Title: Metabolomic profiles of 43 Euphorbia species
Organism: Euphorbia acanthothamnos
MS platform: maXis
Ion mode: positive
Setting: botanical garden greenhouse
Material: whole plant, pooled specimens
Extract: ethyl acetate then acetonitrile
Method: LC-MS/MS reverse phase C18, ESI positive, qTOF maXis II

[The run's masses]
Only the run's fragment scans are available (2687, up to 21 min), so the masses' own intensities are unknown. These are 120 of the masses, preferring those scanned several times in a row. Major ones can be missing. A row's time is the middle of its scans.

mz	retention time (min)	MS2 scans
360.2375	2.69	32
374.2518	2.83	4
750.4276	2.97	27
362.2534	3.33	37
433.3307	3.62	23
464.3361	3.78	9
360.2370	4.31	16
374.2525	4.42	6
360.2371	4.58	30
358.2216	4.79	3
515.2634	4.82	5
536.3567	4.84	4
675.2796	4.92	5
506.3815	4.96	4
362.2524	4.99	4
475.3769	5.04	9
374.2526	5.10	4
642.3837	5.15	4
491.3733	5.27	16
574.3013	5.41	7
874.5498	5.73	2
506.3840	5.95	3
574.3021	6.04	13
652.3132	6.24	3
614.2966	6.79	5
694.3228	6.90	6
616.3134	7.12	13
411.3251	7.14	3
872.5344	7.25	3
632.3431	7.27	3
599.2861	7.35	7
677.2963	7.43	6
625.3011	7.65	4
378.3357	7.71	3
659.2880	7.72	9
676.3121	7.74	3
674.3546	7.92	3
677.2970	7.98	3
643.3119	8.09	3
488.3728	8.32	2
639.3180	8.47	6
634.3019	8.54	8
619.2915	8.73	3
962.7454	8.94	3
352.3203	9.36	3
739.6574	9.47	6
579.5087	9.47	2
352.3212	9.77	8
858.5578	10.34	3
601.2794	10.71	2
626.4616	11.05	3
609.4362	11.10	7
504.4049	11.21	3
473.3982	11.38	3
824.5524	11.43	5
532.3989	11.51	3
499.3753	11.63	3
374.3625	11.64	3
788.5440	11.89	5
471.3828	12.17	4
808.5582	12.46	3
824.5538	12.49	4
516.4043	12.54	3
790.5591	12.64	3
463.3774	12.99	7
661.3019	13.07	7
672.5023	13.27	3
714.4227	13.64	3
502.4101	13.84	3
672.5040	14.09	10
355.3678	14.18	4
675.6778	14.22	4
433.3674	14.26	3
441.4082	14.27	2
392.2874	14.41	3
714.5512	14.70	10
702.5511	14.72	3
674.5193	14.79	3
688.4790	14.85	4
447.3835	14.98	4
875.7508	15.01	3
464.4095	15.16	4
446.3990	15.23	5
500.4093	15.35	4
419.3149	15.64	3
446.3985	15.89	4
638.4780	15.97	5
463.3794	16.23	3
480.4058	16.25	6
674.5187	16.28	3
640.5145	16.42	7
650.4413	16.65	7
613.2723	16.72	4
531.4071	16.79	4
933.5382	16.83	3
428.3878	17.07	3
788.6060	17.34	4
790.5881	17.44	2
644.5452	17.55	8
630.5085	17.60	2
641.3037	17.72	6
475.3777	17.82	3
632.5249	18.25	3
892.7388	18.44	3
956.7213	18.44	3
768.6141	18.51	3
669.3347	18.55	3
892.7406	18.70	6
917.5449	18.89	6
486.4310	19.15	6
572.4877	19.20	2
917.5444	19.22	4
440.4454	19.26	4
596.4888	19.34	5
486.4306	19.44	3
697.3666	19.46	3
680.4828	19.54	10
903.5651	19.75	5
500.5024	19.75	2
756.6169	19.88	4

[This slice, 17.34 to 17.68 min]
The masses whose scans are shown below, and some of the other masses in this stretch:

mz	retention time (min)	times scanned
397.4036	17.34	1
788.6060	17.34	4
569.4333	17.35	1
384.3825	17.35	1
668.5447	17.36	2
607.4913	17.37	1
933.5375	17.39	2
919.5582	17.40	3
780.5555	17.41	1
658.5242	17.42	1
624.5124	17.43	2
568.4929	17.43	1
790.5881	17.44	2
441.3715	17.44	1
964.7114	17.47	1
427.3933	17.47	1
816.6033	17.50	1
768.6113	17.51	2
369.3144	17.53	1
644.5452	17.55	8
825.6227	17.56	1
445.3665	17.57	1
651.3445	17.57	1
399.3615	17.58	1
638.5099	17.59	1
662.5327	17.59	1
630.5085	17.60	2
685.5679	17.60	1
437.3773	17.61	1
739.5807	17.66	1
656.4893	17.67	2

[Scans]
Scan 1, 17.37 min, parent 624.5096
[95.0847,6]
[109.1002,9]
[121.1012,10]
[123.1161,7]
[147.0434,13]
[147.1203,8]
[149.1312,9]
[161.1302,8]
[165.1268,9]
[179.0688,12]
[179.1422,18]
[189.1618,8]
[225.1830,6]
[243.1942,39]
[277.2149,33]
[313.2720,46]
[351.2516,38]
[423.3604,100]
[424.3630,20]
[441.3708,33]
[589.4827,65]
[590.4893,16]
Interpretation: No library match. No formula scored well. Fragments with one fitting formula: 165.1268 C11H17O+, 149.1312 C11H17+, 123.1161 C9H15+, 109.1002 C8H13+, 95.0847 C7H11+.

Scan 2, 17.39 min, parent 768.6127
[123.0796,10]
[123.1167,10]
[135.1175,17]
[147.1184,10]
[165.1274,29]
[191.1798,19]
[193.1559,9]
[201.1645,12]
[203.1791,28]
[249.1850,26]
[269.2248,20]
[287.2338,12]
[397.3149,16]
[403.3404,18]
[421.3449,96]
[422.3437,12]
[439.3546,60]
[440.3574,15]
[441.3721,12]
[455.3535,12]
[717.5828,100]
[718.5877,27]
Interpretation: Tentative composition C48H82NO6+.
Peak assignments:
123.0796 C8H11O+
123.1167 C9H15+
203.1791 C15H23+
269.2248 C20H29+
287.2338 C20H31O+
403.3404 C23H47O5+
421.3449 C30H45O+
422.3437 C22H48NO6+
439.3546 C30H47O2+
717.5828 C44H79NO6+•

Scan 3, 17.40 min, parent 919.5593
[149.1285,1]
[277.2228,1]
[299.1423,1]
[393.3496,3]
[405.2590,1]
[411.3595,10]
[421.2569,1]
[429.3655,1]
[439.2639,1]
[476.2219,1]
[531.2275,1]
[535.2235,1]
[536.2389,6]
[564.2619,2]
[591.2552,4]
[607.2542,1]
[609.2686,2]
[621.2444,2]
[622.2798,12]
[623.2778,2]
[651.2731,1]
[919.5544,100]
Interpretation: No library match. No formula scored well.

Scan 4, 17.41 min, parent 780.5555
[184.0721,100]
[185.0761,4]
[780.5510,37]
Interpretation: Likely formula C44H78NO8P ([M+H]+, ion C44H79NO8P+). Class: Glycerophospholipids.
Peak assignments:
184.0721 C5H15NO4P+
780.5510 C44H79NO8P+ (precursor)

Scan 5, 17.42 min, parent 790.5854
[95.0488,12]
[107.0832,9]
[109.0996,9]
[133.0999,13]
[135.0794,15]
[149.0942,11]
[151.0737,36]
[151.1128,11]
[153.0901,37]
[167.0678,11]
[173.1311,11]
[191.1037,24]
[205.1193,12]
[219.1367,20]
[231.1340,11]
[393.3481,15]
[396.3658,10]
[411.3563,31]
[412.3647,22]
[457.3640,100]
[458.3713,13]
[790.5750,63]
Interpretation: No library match. No formula scored well. Fragments with one fitting formula: 173.1311 C13H17+, 135.0794 C9H11O+, 133.0999 C10H13+, 95.0488 C6H7O+.

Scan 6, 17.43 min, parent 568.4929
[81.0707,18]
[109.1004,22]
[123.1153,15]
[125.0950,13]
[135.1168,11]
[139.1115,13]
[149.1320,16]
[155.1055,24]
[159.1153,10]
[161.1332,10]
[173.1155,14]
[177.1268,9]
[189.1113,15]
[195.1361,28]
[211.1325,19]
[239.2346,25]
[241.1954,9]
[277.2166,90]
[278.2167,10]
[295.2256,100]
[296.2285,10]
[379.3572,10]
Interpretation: Likely formula C34H62O5 ([M+NH4]+, ion C34H66NO5+).
Peak assignments:
109.1004 C8H13+
123.1153 C9H15+
125.0950 C8H13O+
135.1168 C10H15+
139.1115 C9H15O+
149.1320 C11H17+
155.1055 C9H15O2+
159.1153 C12H15+
173.1155 C9H17O3+
177.1268 C12H17O+
189.1113 C9H17O4+
195.1361 C12H19O2+
211.1325 C12H19O3+
239.2346 C16H31O+
295.2256 C18H31O3+

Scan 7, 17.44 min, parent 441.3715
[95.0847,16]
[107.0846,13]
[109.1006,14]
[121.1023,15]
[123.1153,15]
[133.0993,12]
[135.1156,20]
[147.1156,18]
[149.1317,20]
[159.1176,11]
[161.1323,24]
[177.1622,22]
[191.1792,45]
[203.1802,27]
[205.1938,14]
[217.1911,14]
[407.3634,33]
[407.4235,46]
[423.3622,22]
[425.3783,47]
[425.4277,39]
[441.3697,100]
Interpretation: Tentative composition C30H49O2+. May be an in-source fragment.

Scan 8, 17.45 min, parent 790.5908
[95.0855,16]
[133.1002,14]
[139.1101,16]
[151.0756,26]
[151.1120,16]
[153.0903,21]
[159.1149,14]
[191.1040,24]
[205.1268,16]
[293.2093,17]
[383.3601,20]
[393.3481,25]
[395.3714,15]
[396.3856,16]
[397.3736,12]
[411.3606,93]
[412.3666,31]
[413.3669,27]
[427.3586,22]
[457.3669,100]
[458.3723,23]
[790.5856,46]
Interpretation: Tentative composition C48H81NNaO6+. This ion alone may not settle the call.
Peak assignments:
95.0855 C7H11+
133.1002 C10H13+
139.1101 C9H15O+
153.0903 C9H13O2+
159.1149 C12H15+
191.1040 C10H16NaO2+
293.2093 C18H29O3+
411.3606 C29H47O+
457.3669 C31H48NNa+•
790.5856 C48H81NNaO6+ (precursor)

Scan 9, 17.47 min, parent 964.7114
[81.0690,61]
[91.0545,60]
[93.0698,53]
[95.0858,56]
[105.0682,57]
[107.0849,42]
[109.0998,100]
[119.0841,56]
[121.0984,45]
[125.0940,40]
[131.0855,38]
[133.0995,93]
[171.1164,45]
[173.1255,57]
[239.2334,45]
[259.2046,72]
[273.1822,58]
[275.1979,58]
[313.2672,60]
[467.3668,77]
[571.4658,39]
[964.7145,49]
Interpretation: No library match. No formula scored well. Fragments with one fitting formula: 171.1164 C13H15+, 119.0841 C9H11+, 109.0998 C8H13+, 107.0849 C8H11+, 93.0698 C7H9+, 81.0690 C6H9+.

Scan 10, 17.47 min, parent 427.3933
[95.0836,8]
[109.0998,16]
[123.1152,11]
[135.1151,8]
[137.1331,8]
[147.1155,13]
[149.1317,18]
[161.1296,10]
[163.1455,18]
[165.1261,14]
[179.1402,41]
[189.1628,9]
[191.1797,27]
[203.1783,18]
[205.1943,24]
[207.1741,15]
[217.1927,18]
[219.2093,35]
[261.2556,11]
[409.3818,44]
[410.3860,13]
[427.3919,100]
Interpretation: Likely formula C30H50O ([M+H]+, ion C30H51O+).
Peak assignments:
109.0998 C8H13+
123.1152 C9H15+
135.1151 C10H15+
147.1155 C11H15+
149.1317 C11H17+
165.1261 C11H17O+
189.1628 C14H21+
203.1783 C15H23+
205.1943 C15H25+
217.1927 C16H25+
219.2093 C16H27+
261.2556 C19H33+ (C11H18O lost)
409.3818 C30H49+ (H2O lost)
427.3919 C30H51O+ (precursor)

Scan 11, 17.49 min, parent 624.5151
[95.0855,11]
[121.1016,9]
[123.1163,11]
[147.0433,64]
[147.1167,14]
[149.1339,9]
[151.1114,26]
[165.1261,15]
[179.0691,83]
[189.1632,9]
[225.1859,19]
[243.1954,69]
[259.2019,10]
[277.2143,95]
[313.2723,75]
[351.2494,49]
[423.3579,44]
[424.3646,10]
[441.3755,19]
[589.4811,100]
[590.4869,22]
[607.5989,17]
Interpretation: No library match. No formula scored well. Fragments with one fitting formula: 151.1114 C10H15O+, 123.1163 C9H15+, 95.0855 C7H11+.

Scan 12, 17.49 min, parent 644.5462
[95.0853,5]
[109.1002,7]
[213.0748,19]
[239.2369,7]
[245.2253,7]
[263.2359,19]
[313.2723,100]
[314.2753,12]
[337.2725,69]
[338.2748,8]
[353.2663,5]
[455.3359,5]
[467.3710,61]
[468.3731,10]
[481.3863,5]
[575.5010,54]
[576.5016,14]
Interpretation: Tentative composition C37H74NO7+.
Peak assignments:
95.0853 C7H11+
109.1002 C8H13+
213.0748 C10H13O5+
245.2253 C18H29+
263.2359 C18H31O+
313.2723 C19H37O3+
337.2725 C21H37O3+
353.2663 C21H37O4+

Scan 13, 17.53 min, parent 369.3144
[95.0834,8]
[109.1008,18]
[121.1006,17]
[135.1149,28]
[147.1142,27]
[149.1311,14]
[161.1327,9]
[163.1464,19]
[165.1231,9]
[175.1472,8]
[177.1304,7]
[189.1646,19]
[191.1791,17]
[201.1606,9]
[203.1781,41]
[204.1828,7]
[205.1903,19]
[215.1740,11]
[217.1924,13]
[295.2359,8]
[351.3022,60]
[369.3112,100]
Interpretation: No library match. No formula scored well. Mass differences fit H2O to 351.3022. Fragments with one fitting formula: 163.1464 C12H19+, 149.1311 C11H17+, 109.1008 C8H13+.

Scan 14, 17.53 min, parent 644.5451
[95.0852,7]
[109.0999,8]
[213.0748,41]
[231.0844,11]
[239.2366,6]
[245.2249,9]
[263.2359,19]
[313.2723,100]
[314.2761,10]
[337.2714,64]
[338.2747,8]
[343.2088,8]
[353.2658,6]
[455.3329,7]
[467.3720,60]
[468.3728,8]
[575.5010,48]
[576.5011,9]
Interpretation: Tentative composition C37H74NO7+.
Peak assignments:
95.0852 C7H11+
109.0999 C8H13+
213.0748 C10H13O5+
231.0844 C10H15O6+
245.2249 C18H29+
263.2359 C18H31O+
313.2723 C19H37O3+
337.2714 C21H37O3+
343.2088 C18H31O6+
353.2658 C21H37O4+

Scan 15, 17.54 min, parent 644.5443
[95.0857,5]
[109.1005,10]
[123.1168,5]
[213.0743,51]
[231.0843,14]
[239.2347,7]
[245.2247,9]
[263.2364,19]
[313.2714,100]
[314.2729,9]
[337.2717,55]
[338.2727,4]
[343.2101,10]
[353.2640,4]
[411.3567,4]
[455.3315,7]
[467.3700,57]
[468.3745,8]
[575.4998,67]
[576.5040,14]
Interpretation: Tentative composition C37H74NO7+.
Peak assignments:
95.0857 C7H11+
109.1005 C8H13+
123.1168 C9H15+
213.0743 C10H13O5+
231.0843 C10H15O6+
239.2347 C16H31O+
245.2247 C18H29+
263.2364 C18H31O+
313.2714 C19H37O3+
337.2717 C21H37O3+
343.2101 C18H31O6+

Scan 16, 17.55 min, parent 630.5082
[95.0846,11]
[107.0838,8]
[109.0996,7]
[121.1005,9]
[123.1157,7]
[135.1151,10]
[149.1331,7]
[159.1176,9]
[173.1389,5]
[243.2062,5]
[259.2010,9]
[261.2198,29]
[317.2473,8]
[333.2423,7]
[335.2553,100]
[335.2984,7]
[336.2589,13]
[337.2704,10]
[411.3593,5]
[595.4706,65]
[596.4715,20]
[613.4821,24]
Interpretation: Lipid: DG 18:3_18:3 (C39H64O5, [M+NH4]+).
Peak assignments:
95.0846 C7H11+
109.0996 C8H13+
123.1157 C9H15+
135.1151 C10H15+
261.2198 C18H29O+
335.2553 C21H35O3+
337.2704 C21H37O3+
411.3593 C29H47O+
595.4706 C39H63O4+ (H2O + NH3 lost)

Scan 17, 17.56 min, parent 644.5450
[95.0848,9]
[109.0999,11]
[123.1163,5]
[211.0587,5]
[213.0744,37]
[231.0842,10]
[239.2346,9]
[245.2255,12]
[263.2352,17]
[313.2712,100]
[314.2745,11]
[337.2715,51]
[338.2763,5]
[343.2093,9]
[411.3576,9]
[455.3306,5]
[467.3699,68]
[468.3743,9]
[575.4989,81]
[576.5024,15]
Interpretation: Tentative composition C37H74NO7+.
Peak assignments:
95.0848 C7H11+
109.0999 C8H13+
123.1163 C9H15+
211.0587 C10H11O5+
213.0744 C10H13O5+
231.0842 C10H15O6+
239.2346 C16H31O+
245.2255 C18H29+
263.2352 C18H31O+
313.2712 C19H37O3+
337.2715 C21H37O3+
343.2093 C18H31O6+

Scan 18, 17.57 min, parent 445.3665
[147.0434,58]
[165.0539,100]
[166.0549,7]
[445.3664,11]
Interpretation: Likely formula C29H48O3 ([M+H]+, ion C29H49O3+). Class: Cinnamic acids and derivatives.
Ranked candidates for C29H48O3 [M+H]+:
icosyl (E)-3-(4-hydroxyphenyl)prop-2-enoate, CCCCCCCCCCCCCCCCCCCCOC(=O)C=Cc1ccc(O)cc1, p=49%
other, p=51%
Peak assignments:
147.0434 C9H7O2+
165.0539 C9H9O3+
445.3664 C29H49O3+ (precursor)

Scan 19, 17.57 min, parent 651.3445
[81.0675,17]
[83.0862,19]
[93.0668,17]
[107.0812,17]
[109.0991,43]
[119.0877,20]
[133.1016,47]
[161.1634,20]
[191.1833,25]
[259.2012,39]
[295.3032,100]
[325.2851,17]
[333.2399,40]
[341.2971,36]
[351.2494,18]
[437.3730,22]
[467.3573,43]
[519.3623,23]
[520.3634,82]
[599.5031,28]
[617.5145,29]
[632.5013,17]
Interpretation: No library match. No formula scored well. Fragments with one fitting formula: 161.1634 C8H21N2O+, 107.0812 C3H11N2O2+.

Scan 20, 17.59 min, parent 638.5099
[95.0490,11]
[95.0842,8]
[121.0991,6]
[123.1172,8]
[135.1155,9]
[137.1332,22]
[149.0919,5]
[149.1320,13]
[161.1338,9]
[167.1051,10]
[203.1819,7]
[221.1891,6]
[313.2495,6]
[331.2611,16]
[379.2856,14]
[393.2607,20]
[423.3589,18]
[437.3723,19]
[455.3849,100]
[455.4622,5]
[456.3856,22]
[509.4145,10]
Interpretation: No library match. No formula scored well. Fragments with one fitting formula: 149.1320 C11H17+, 135.1155 C10H15+, 95.0842 C7H11+, 95.0490 C6H7O+.

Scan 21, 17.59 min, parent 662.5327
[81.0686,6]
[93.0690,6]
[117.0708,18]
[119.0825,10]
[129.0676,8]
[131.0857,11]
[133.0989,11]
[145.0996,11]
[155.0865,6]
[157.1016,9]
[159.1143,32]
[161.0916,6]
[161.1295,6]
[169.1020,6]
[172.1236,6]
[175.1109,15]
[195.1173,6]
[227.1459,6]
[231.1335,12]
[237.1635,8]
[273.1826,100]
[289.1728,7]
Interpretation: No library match. No formula scored well. Fragments with one fitting formula: 145.0996 C11H13+, 93.0690 C7H9+.

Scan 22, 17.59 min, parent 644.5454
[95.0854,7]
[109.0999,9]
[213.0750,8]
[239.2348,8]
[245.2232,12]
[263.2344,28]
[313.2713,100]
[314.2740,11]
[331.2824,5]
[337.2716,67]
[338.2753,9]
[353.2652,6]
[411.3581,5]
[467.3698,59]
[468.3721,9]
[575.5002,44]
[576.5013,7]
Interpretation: Tentative composition C37H74NO7+.
Peak assignments:
95.0854 C7H11+
109.0999 C8H13+
213.0750 C10H13O5+
239.2348 C16H31O+
263.2344 C18H31O+
313.2713 C19H37O3+
331.2824 C19H39O4+
337.2716 C21H37O3+
353.2652 C21H37O4+

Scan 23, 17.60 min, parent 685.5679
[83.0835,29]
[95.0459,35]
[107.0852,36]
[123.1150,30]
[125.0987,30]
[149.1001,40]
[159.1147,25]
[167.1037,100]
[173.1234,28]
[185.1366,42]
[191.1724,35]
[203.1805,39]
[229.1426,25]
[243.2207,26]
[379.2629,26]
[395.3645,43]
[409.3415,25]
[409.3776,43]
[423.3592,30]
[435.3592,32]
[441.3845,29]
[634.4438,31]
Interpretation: Tentative composition C39H77N2O7+. This ion alone may not settle the call.

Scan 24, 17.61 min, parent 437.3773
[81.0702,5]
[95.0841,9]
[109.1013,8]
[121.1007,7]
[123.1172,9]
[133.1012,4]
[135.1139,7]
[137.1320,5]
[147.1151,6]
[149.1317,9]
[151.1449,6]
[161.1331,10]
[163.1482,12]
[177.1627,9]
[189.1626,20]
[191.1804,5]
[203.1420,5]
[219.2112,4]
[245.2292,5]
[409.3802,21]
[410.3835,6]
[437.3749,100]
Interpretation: Tentative composition C31H49O+.

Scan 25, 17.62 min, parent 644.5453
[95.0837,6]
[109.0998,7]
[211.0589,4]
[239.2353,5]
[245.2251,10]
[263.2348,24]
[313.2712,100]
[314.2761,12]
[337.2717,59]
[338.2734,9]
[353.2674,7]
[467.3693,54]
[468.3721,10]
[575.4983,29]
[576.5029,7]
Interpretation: Tentative composition C37H74NO7+.
Peak assignments:
109.0998 C8H13+
211.0589 C10H11O5+
239.2353 C16H31O+
245.2251 C18H29+
263.2348 C18H31O+
313.2712 C19H37O3+
337.2717 C21H37O3+
353.2674 C21H37O4+

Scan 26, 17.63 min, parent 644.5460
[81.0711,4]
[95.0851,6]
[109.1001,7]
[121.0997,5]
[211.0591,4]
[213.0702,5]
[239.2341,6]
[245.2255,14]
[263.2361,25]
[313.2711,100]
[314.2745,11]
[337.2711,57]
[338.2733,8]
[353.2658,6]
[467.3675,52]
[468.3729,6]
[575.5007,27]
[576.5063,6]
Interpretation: Tentative composition C37H74NO7+.
Peak assignments:
95.0851 C7H11+
109.1001 C8H13+
211.0591 C10H11O5+
245.2255 C18H29+
263.2361 C18H31O+
313.2711 C19H37O3+
337.2711 C21H37O3+
353.2658 C21H37O4+

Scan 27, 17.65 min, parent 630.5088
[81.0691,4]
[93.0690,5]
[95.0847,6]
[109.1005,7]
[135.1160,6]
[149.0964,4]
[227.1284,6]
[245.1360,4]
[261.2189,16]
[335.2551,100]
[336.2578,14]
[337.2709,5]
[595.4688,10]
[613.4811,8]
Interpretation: Lipid: DG 18:3_18:3 (C39H64O5, [M+NH4]+).
Peak assignments:
81.0691 C6H9+
93.0690 C7H9+
95.0847 C7H11+
109.1005 C8H13+
135.1160 C10H15+
245.1360 C12H21O5+
261.2189 C18H29O+
335.2551 C21H35O3+
337.2709 C21H37O3+
595.4688 C39H63O4+ (H2O + NH3 lost)
613.4811 C39H65O5+ (NH3 lost)

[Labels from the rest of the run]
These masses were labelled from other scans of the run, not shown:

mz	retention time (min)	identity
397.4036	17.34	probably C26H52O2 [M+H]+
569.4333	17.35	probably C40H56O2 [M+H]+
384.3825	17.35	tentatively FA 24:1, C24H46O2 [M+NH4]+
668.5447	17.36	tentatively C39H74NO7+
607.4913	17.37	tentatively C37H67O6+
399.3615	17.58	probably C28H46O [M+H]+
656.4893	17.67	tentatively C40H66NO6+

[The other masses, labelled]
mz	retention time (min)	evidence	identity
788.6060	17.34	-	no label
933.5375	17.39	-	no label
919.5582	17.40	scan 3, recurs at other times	no label (perhaps background, or a peak's tail)
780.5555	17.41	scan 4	probably C44H78NO8P [M+H]+
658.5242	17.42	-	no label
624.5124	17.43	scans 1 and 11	no label
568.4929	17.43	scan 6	probably C34H62O5 [M+NH4]+
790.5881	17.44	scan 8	tentatively C48H81NNaO6+
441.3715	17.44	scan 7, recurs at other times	tentatively C30H49O2+ (perhaps background, or a peak's tail)
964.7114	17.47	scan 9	no label
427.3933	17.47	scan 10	probably C30H50O [M+H]+
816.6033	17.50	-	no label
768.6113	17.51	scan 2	tentatively C48H82NO6+
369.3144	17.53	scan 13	no label
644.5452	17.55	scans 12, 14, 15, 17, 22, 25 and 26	tentatively C37H74NO7+
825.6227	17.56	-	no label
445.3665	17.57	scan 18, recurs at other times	probably C29H48O3 [M+H]+ (perhaps background, or a peak's tail)
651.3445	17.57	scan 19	no label
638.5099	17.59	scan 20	no label
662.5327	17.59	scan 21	no label
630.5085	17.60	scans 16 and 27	DG 18:3_18:3, C39H64O5 [M+NH4]+
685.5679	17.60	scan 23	tentatively C39H77N2O7+
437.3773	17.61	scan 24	tentatively C31H49O+
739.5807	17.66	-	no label